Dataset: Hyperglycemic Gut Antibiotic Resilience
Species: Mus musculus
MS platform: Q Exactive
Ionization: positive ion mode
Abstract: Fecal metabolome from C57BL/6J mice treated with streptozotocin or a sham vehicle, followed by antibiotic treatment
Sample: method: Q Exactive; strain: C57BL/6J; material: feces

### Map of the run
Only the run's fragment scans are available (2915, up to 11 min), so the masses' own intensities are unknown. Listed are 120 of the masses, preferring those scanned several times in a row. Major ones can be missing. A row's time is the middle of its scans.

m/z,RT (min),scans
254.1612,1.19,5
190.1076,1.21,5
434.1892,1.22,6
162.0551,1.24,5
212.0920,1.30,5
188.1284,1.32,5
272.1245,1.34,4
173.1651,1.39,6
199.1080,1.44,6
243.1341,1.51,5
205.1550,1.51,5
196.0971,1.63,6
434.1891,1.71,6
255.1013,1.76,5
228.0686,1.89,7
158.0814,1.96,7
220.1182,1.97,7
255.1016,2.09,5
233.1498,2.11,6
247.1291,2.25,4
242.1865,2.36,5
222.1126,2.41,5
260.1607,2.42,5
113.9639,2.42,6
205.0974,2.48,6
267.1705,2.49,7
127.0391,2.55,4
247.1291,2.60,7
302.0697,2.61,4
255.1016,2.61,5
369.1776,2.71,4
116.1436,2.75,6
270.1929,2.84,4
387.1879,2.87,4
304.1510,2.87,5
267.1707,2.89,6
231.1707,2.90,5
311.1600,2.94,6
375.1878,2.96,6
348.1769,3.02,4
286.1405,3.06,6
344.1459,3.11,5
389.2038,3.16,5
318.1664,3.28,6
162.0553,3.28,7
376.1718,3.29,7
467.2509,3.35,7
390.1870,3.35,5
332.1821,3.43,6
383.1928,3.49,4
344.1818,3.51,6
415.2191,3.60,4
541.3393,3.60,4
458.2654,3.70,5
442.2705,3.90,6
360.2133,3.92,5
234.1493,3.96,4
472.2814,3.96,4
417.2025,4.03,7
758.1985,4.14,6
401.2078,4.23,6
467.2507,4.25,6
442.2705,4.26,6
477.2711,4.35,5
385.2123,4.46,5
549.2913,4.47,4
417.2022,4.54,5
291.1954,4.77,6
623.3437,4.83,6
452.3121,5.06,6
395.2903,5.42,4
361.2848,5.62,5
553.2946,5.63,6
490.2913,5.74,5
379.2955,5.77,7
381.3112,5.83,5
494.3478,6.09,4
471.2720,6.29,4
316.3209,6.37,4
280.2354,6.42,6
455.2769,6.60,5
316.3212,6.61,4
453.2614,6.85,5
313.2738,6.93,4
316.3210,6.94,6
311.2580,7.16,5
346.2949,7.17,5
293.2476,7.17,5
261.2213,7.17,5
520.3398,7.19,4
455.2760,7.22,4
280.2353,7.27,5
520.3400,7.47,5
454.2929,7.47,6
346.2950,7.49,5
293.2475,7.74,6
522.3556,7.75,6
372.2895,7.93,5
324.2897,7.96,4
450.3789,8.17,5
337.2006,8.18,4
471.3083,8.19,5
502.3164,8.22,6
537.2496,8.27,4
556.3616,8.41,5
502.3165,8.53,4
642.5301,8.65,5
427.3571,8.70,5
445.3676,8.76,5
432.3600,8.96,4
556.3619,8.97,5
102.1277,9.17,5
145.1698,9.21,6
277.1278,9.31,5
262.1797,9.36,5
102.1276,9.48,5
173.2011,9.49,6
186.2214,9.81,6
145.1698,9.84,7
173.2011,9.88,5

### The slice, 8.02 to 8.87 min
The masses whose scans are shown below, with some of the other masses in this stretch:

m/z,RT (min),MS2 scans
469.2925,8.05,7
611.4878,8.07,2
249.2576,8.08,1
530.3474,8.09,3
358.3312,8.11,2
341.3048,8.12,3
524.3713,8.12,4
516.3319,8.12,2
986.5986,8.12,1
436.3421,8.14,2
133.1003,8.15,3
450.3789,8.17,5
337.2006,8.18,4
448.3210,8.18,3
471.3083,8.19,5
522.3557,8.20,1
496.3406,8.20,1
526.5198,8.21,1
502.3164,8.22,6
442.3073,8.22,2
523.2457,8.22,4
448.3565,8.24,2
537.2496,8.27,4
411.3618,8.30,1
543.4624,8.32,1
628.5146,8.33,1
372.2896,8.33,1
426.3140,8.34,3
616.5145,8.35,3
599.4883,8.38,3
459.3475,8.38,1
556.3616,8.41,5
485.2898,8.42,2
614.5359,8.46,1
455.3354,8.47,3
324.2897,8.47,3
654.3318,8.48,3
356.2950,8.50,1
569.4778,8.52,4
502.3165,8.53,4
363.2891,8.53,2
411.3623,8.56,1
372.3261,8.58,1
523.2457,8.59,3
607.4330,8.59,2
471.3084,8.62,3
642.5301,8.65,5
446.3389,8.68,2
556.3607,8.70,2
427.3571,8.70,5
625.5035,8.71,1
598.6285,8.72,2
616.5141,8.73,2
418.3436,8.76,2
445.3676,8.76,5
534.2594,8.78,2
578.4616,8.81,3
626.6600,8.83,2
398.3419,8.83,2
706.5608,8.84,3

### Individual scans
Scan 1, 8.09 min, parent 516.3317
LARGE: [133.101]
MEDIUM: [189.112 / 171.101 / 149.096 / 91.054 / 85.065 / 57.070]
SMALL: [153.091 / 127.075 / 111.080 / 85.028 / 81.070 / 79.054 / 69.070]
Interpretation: Ion C30H46NO6+, likely [M+NH4]+ of C30H42O6; structure open.
Peak assignments:
  57.070 = C4H9+
  69.070 = C5H9+
  79.054 = C6H7+
  81.070 = C6H9+
  85.028 = C4H5O2+
  85.065 = C5H9O+
  91.054 = C7H7+
  111.080 = C7H11O+
  127.075 = C7H11O2+
  133.101 = C10H13+
  149.096 = C10H13O+
  153.091 = C9H13O2+
  171.101 = C9H15O3+
  189.112 = C9H17O4+

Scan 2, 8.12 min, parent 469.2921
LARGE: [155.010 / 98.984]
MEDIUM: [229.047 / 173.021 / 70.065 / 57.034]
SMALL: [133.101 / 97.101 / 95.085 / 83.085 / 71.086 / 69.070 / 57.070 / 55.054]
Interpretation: Fragments with one fitting formula: 97.101 C7H13+, 83.085 C6H11+, 70.065 C4H8N+, 69.070 C5H9+, 57.070 C4H9+, 57.034 C3H5O+, 55.054 C4H7+.

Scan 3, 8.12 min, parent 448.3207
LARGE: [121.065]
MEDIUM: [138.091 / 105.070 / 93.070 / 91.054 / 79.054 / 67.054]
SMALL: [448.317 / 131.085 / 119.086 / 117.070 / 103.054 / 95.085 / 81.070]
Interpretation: Ion C28H43NNaO2+, likely [M+Na]+ of C28H43NO2; structure open.
Peak assignments:
  67.054 = C5H7+
  79.054 = C6H7+
  81.070 = C6H9+
  91.054 = C7H7+
  93.070 = C7H9+
  95.085 = C7H11+
  103.054 = C8H7+
  105.070 = C8H9+
  117.070 = C9H9+
  119.086 = C9H11+
  121.065 = C8H9O+
  131.085 = C10H11+
  138.091 = C8H12NO+
  448.317 = C28H43NNaO2+ precursor

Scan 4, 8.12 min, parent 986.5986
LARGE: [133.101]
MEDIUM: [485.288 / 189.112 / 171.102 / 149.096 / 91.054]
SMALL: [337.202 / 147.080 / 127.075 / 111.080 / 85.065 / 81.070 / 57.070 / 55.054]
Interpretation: [2M+NH4]+ of C29H40O6, probably CCCc1ccc(C2OC(C(O)CO)C3OC(c4ccc(CCC)cc4)OC(CCC)C3O2)cc1. This ion alone may not settle the call.
Peak assignments:
  55.054 = C4H7+
  57.070 = C4H9+
  81.070 = C6H9+
  85.065 = C5H9O+
  91.054 = C7H7+ benzyl/tropylium
  111.080 = C7H11O+
  127.075 = C7H11O2+
  133.101 = C10H13+
  147.080 = C10H11O+
  149.096 = C10H13O+
  171.102 = C9H15O3+
  189.112 = C9H17O4+
  337.202 = C19H29O5+
  485.288 = C29H41O6+

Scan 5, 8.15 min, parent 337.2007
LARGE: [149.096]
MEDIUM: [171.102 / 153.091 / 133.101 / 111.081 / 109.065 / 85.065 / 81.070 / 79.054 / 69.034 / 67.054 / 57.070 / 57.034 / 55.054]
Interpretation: Ion C19H29O5+, likely [M+H]+ of C19H28O5; structure open.
Peak assignments:
  55.054 = C4H7+
  57.034 = C3H5O+
  57.070 = C4H9+
  67.054 = C5H7+
  69.034 = C4H5O+
  79.054 = C6H7+
  81.070 = C6H9+
  85.065 = C5H9O+
  109.065 = C7H9O+
  111.081 = C7H11O+
  133.101 = C10H13+
  149.096 = C10H13O+
  153.091 = C9H13O2+
  171.102 = C9H15O3+

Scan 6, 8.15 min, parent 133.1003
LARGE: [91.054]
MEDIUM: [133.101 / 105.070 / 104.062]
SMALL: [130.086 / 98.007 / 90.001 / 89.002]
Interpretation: The ion is C10H13+.
Peak assignments:
  91.054 = C7H7+
  104.062 = C8H8+•
  105.070 = C8H9+
  133.101 = C10H13+ precursor

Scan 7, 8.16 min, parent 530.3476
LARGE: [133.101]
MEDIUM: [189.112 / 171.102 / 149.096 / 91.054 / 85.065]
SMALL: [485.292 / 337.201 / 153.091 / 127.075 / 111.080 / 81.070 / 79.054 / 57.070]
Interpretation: Ion C31H48NO6+, likely [M+NH4]+ of C31H44O6; structure open.
Peak assignments:
  57.070 = C4H9+
  79.054 = C6H7+
  81.070 = C6H9+
  85.065 = C5H9O+
  91.054 = C7H7+
  111.080 = C7H11O+
  127.075 = C7H11O2+
  133.101 = C10H13+
  149.096 = C10H13O+
  153.091 = C9H13O2+
  171.102 = C9H15O3+
  189.112 = C9H17O4+
  337.201 = C19H29O5+

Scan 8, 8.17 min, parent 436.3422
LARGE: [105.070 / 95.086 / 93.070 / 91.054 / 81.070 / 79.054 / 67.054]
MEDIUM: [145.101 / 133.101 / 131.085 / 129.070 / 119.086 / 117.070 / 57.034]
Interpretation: The ion is C26H46NO4+.
Peak assignments:
  57.034 = C3H5O+
  67.054 = C5H7+
  79.054 = C6H7+
  81.070 = C6H9+
  91.054 = C7H7+
  93.070 = C7H9+
  95.086 = C7H11+
  105.070 = C8H9+
  117.070 = C9H9+
  119.086 = C9H11+
  129.070 = C10H9+
  131.085 = C10H11+
  133.101 = C10H13+
  145.101 = C11H13+

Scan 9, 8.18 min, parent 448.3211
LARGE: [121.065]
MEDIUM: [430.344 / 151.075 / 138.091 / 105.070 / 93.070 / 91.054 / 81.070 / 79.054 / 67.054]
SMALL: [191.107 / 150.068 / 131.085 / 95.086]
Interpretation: Tentative composition C30H42NO2+.
Peak assignments:
  67.054 = C5H7+
  79.054 = C6H7+
  81.070 = C6H9+
  91.054 = C7H7+
  93.070 = C7H9+
  95.086 = C7H11+
  105.070 = C8H9+
  121.065 = C8H9O+
  131.085 = C10H11+
  138.091 = C8H12NO+
  151.075 = C9H11O2+
  191.107 = C12H15O2+

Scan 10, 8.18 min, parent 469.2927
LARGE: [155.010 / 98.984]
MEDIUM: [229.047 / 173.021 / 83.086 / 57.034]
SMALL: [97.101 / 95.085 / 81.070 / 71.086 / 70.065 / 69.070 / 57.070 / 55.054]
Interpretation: Lipid LPG O-16:1 (C22H45O8P, [M+H]+); chains and positions are not fixed.
Peak assignments:
  55.054 = C4H7+
  57.034 = C3H5O+
  57.070 = C4H9+
  69.070 = C5H9+
  71.086 = C5H11+
  81.070 = C6H9+
  83.086 = C6H11+
  95.085 = C7H11+
  97.101 = C7H13+
  98.984 = H4O4P+
  155.010 = C3H8O5P+
  173.021 = C3H10O6P+
  229.047 = C6H14O7P+

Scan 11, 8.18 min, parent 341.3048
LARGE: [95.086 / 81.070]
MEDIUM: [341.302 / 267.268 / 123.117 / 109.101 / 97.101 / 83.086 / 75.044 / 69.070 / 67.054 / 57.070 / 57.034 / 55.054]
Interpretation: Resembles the [M+H-H2O]+ spectrum of MG 18:1 (m/z 339.2894); the precursor differs by +H2. Ion formula C21H41O3+. Reads as two more hydrogens (a reduced form). The scaffold is a hypothesis.
Peak assignments:
  55.054 = C4H7+
  57.034 = C3H5O+
  57.070 = C4H9+
  67.054 = C5H7+
  69.070 = C5H9+
  81.070 = C6H9+
  83.086 = C6H11+
  95.086 = C7H11+
  97.101 = C7H13+
  109.101 = C8H13+
  123.117 = C9H15+
  267.268 = C18H35O+
  341.302 = C21H41O3+ precursor

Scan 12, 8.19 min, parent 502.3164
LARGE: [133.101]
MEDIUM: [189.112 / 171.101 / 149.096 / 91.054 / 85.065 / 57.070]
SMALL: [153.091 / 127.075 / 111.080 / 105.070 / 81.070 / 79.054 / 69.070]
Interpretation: [M+NH4]+ of C29H40O6; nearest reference CCCc1ccc(C2OC(C(O)CO)C3OC(c4ccc(CCC)cc4)OC(CCC)C3O2)cc1, or a close isomer.
Peak assignments:
  79.054 = C6H7+
  85.065 = C5H9O+
  91.054 = C7H7+
  105.070 = C8H9+
  133.101 = C10H13+
  149.096 = C10H13O+
  153.091 = C9H13O2+
  171.101 = C9H15O3+
  189.112 = C9H17O4+

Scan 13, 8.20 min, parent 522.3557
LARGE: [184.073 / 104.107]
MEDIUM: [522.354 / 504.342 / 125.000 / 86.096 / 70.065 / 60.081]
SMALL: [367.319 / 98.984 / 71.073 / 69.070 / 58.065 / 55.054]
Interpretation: Level 3: LPC 18:1 | C26H52NO7P | [M+H]+.
Peak assignments:
  58.065 = C3H8N+
  60.081 = C3H10N+
  70.065 = C4H8N+
  86.096 = C5H12N+
  98.984 = H4O4P+
  104.107 = C5H14NO+
  125.000 = C2H6O4P+
  184.073 = C5H15NO4P+
  504.342 = C26H51NO6P+
  522.354 = C26H53NO7P+ precursor

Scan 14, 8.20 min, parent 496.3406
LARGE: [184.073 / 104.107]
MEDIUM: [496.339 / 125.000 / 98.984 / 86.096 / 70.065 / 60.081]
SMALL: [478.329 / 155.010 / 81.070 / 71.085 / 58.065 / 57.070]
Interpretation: LPC 16:0, C24H50NO7P, [M+H]+; lysophosphatidylcholine by its class-specific fragments.
Peak assignments:
  57.070 = C4H9+
  60.081 = C3H10N+
  70.065 = C4H8N+
  71.085 = C5H11+
  86.096 = C5H12N+
  98.984 = H4O4P+
  104.107 = C5H14NO+
  125.000 = C2H6O4P+
  155.010 = C3H8O5P+
  184.073 = C5H15NO4P+
  478.329 = C24H49NO6P+
  496.339 = C24H51NO7P+ precursor

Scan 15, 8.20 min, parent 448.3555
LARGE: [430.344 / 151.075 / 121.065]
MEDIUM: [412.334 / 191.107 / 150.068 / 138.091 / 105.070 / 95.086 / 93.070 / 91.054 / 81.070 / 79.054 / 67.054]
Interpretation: Candidate ion formulas, none certain: C26H46N3O3+, score 0.53. If right, neutral C26H45N3O3, [M+H]+. Under C26H46N3O3+: fragment formulas: 430.344 C26H44N3O2+, 412.334 C26H42N3O+, 191.107 C12H15O2+, 151.075 C9H11O2+, 138.091 C8H12NO+, 121.065 C8H9O+, 105.070 C8H9+, 95.086 C7H11+, 93.070 C7H9+, 91.054 C7H7+, 81.070 C6H9+, 79.054 C6H7+, 67.054 C5H7+. Mass differences fit H2O to 430.344, 2 H2O to 412.334.

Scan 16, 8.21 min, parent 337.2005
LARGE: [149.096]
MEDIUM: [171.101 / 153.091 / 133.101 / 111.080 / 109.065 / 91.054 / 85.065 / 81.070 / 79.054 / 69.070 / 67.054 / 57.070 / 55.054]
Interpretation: Ion C19H29O5+, likely [M+H]+ of C19H28O5; structure open.
Peak assignments:
  55.054 = C4H7+
  57.070 = C4H9+
  67.054 = C5H7+
  69.070 = C5H9+
  79.054 = C6H7+
  81.070 = C6H9+
  85.065 = C5H9O+
  91.054 = C7H7+
  109.065 = C7H9O+
  111.080 = C7H11O+
  133.101 = C10H13+
  149.096 = C10H13O+
  153.091 = C9H13O2+
  171.101 = C9H15O3+

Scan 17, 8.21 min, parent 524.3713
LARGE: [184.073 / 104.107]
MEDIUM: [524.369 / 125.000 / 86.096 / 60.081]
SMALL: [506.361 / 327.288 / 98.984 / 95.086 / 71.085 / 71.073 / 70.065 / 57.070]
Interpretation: lysophosphatidylcholine; LPC 18:0; C26H54NO7P; [M+H]+.
Peak assignments:
  57.070 = C4H9+
  60.081 = C3H10N+
  70.065 = C4H8N+
  86.096 = C5H12N+
  95.086 = C7H11+
  104.107 = C5H14NO+
  125.000 = C2H6O4P+
  184.073 = C5H15NO4P+
  506.361 = C26H53NO6P+
  524.369 = C26H55NO7P+ precursor

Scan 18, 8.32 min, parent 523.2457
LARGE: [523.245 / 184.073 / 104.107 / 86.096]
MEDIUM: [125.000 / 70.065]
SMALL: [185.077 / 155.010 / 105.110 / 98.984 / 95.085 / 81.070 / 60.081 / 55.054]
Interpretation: Elutes with scan 12, and the two masses fit one molecule, C29H40O6, as [M+NH4]+ there and [M+K]+ here. From this scan alone: Fragments with one fitting formula: 104.107 C5H14NO+, 95.085 C7H11+, 86.096 C5H12N+, 81.070 C6H9+, 70.065 C4H8N+, 60.081 C3H10N+, 55.054 C4H7+.

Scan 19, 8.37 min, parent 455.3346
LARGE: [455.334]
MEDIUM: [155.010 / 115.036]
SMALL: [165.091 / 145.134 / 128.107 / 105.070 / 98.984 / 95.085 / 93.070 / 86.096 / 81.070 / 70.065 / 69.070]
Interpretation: Fragments with one fitting formula: 145.134 C7H17N2O+, 128.107 C7H14NO+, 105.070 C8H9+, 95.085 C7H11+, 93.070 C7H9+, 86.096 C5H12N+, 81.070 C6H9+, 70.065 C4H8N+, 69.070 C5H9+.

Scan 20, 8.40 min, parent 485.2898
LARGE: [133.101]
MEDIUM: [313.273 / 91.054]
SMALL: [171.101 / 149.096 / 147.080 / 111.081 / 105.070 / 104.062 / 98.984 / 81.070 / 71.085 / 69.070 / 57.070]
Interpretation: [M+H]+ of C29H40O6, probably CCCc1ccc(C2OC(C(O)CO)C3OC(c4ccc(CCC)cc4)OC(CCC)C3O2)cc1.
Candidates for C29H40O6 [M+H]+, with the chance of each:
  0.86 CCCc1ccc(C2OC(C(O)CO)C3OC(c4ccc(CCC)cc4)OC(CCC)C3O2)cc1
  0.14 something else
Peak assignments:
  57.070 = C4H9+
  91.054 = C7H7+ benzyl/tropylium
  105.070 = C8H9+
  133.101 = C10H13+
  149.096 = C10H13O+

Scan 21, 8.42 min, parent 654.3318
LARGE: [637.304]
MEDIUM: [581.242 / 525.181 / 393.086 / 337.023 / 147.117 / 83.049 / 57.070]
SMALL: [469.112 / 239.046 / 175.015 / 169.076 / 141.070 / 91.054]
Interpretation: Tentatively CC(C)(C)c1ccc(OP2(=O)OCC3(CO2)COP(=O)(Oc2ccc(C(C)(C)C)cc2C(C)(C)C)OC3)c(C(C)(C)C)c1 (C33H50O8P2, [M+NH4]+).
Candidates for C33H50O8P2 [M+NH4]+, with the chance of each:
  0.51 CC(C)(C)c1ccc(OP2(=O)OCC3(CO2)COP(=O)(Oc2ccc(C(C)(C)C)cc2C(C)(C)C)OC3)c(C(C)(C)C)c1
  0.49 something else
Peak assignments:
  57.070 = C4H9+
  83.049 = C5H7O+
  91.054 = C7H7+
  141.070 = C11H9+
  147.117 = C11H15+
  175.015 = C6H8O4P+
  239.046 = C11H12O4P+
  337.023 = C11H15O8P2+
  393.086 = C15H23O8P2+
  525.181 = C25H35O8P2+
  581.242 = C29H43O8P2+
  637.304 = C33H51O8P2+

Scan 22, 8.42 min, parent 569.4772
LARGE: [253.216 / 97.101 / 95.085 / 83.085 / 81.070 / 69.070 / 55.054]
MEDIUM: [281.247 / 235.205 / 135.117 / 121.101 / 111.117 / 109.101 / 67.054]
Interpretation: Tentative composition C34H65O6+.
Peak assignments:
  55.054 = C4H7+
  67.054 = C5H7+
  69.070 = C5H9+
  81.070 = C6H9+
  83.085 = C6H11+
  95.085 = C7H11+
  97.101 = C7H13+
  109.101 = C8H13+
  111.117 = C8H15+
  121.101 = C9H13+
  135.117 = C10H15+
  235.205 = C16H27O+
  253.216 = C16H29O2+
  281.247 = C18H33O2+

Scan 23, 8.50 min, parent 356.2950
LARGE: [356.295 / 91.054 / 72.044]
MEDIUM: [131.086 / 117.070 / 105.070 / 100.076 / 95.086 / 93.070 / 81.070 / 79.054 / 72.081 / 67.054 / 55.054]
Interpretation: Tentatively the lipid FA 22:6 amide of dimethylamine (C24H37NO, [M+H]+).
Peak assignments:
  55.054 = C4H7+
  67.054 = C5H7+
  72.044 = C3H6NO+
  72.081 = C4H10N+
  79.054 = C6H7+
  81.070 = C6H9+
  91.054 = C7H7+
  93.070 = C7H9+
  95.086 = C7H11+
  100.076 = C5H10NO+
  105.070 = C8H9+
  117.070 = C9H9+
  131.086 = C10H11+
  356.295 = C24H38NO+ precursor

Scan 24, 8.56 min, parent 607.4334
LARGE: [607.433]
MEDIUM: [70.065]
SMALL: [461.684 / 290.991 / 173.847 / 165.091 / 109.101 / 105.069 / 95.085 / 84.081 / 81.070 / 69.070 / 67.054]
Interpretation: Candidate ion formulas, none certain: C34H59N2O7+, score 0.15. Fragments with one fitting formula: 165.091 C10H13O2+, 109.101 C8H13+, 105.069 C8H9+, 95.085 C7H11+, 84.081 C5H10N+, 81.070 C6H9+, 70.065 C4H8N+, 69.070 C5H9+, 67.054 C5H7+.

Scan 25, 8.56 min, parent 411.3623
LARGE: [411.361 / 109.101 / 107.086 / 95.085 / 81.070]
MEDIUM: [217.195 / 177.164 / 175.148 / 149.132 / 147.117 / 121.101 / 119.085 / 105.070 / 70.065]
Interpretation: Fragments with one fitting formula: 149.132 C11H17+, 147.117 C11H15+, 121.101 C9H13+, 119.085 C9H11+, 109.101 C8H13+, 107.086 C8H11+, 105.070 C8H9+, 95.085 C7H11+, 81.070 C6H9+, 70.065 C4H8N+.

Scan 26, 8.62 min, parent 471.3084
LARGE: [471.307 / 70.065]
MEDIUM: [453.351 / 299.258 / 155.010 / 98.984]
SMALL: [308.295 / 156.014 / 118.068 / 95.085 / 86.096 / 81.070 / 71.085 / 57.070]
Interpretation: Fragments with one fitting formula: 86.096 C5H12N+, 70.065 C4H8N+, 57.070 C4H9+.

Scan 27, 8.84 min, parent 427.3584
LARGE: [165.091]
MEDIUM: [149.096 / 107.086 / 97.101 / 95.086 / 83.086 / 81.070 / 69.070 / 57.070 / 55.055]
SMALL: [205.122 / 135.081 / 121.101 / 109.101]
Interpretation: Ion C29H47O2+, likely [M+H]+ of C29H46O2; structure open.
Candidates for C29H46O2 [M+H]+, with the chance of each:
  0.49 CC(C)=CCCC(C)=CCCC(C)CCCC1(C)CCc2c(C)c(O)c(C)c(C)c2O1
  0.51 something else
Peak assignments:
  55.055 = C4H7+
  57.070 = C4H9+
  69.070 = C5H9+
  81.070 = C6H9+
  83.086 = C6H11+
  95.086 = C7H11+
  97.101 = C7H13+
  107.086 = C8H11+
  109.101 = C8H13+
  121.101 = C9H13+
  135.081 = C9H11O+
  149.096 = C10H13O+
  165.091 = C10H13O2+
  205.122 = C13H17O2+

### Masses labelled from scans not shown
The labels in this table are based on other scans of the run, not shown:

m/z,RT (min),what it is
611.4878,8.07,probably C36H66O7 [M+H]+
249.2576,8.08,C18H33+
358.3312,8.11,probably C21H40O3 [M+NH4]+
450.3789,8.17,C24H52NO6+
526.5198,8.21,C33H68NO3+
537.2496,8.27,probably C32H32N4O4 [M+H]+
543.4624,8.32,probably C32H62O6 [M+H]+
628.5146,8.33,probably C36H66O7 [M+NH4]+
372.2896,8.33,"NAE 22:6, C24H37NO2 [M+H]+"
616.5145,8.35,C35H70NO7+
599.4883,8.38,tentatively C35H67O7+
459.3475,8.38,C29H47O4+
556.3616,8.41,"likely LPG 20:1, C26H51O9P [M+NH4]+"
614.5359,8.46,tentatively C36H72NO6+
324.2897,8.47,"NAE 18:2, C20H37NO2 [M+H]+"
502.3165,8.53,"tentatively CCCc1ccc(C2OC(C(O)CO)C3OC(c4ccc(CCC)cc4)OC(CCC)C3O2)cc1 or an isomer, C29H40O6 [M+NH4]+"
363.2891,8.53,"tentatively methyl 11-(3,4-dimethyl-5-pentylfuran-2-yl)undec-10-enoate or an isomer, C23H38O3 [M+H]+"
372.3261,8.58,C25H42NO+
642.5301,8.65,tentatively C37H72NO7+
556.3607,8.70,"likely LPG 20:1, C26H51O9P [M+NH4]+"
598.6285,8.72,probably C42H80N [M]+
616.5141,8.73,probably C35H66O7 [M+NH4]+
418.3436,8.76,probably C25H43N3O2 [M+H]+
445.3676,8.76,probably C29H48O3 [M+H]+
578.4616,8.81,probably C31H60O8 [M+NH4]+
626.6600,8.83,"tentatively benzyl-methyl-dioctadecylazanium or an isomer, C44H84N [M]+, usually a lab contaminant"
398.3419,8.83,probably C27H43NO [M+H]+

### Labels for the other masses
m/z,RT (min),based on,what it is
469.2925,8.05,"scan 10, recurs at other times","LPG O-16:1, C22H45O8P [M+H]+ (perhaps background, or a peak's tail)"
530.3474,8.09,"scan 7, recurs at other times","probably C31H44O6 [M+NH4]+ (perhaps background, or a peak's tail)"
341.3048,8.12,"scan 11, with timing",probably [M+H]+ of the molecule that gives 358.3312 (C21H40O3)
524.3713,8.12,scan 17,"LPC 18:0, C26H54NO7P [M+H]+"
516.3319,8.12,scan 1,probably C30H42O6 [M+NH4]+
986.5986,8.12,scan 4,"likely CCCc1ccc(C2OC(C(O)CO)C3OC(c4ccc(CCC)cc4)OC(CCC)C3O2)cc1, C29H40O6 [2M+NH4]+"
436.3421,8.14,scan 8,C26H46NO4+
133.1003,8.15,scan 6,C10H13+
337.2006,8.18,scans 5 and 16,probably C19H28O5 [M+H]+
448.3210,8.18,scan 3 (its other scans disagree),probably C28H43NO2 [M+Na]+
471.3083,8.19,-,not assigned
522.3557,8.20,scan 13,"LPC 18:1, C26H52NO7P [M+H]+"
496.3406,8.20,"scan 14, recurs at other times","LPC 16:0, C24H50NO7P [M+H]+ (perhaps background, or a peak's tail)"
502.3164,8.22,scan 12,"tentatively CCCc1ccc(C2OC(C(O)CO)C3OC(c4ccc(CCC)cc4)OC(CCC)C3O2)cc1 or an isomer, C29H40O6 [M+NH4]+"
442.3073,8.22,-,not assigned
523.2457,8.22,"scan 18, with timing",probably [M+K]+ of the molecule that gives 502.3164 (C29H40O6)
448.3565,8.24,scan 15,not assigned
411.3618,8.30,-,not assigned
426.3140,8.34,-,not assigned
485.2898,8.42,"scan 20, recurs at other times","likely CCCc1ccc(C2OC(C(O)CO)C3OC(c4ccc(CCC)cc4)OC(CCC)C3O2)cc1, C29H40O6 [M+H]+ (perhaps background, or a peak's tail)"
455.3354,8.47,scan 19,not assigned
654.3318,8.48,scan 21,"tentatively CC(C)(C)c1ccc(OP2(=O)OCC3(CO2)COP(=O)(Oc2ccc(C(C)(C)C)cc2C(C)(C)C)OC3)c(C(C)(C)C)c1, C33H50O8P2 [M+NH4]+, usually a lab contaminant"
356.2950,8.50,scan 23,"tentatively FA 22:6 amide of dimethylamine, C24H37NO [M+H]+"
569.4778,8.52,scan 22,tentatively C34H65O6+
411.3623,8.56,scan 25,not assigned
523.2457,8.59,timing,probably [M+K]+ of the molecule that gives 502.3165 (C29H40O6)
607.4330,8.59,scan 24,not assigned
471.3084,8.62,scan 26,not assigned
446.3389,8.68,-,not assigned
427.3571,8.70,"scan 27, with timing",probably [M+H-H2O]+ of the molecule that gives 445.3676 (C29H48O3)
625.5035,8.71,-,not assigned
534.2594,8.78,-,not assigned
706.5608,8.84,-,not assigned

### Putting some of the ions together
- At 8.11 min, 2 masses probably come from one molecule, C21H40O3: 358.3312 [M+NH4]+ and 341.3048 [M+H]+.
- At 8.22 min, 2 masses probably come from one molecule, tentatively CCCc1ccc(C2OC(C(O)CO)C3OC(c4ccc(CCC)cc4)OC(CCC)C3O2)cc1 or an isomer (C29H40O6): 502.3164 [M+NH4]+ and 523.2457 [M+K]+.
- At 8.53 min, 2 masses probably come from one molecule, tentatively CCCc1ccc(C2OC(C(O)CO)C3OC(c4ccc(CCC)cc4)OC(CCC)C3O2)cc1 or an isomer (C29H40O6): 502.3165 [M+NH4]+ and 523.2457 [M+K]+.
- At 8.76 min, 2 masses probably come from one molecule, C29H48O3: 445.3676 [M+H]+ and 427.3571 [M+H-H2O]+.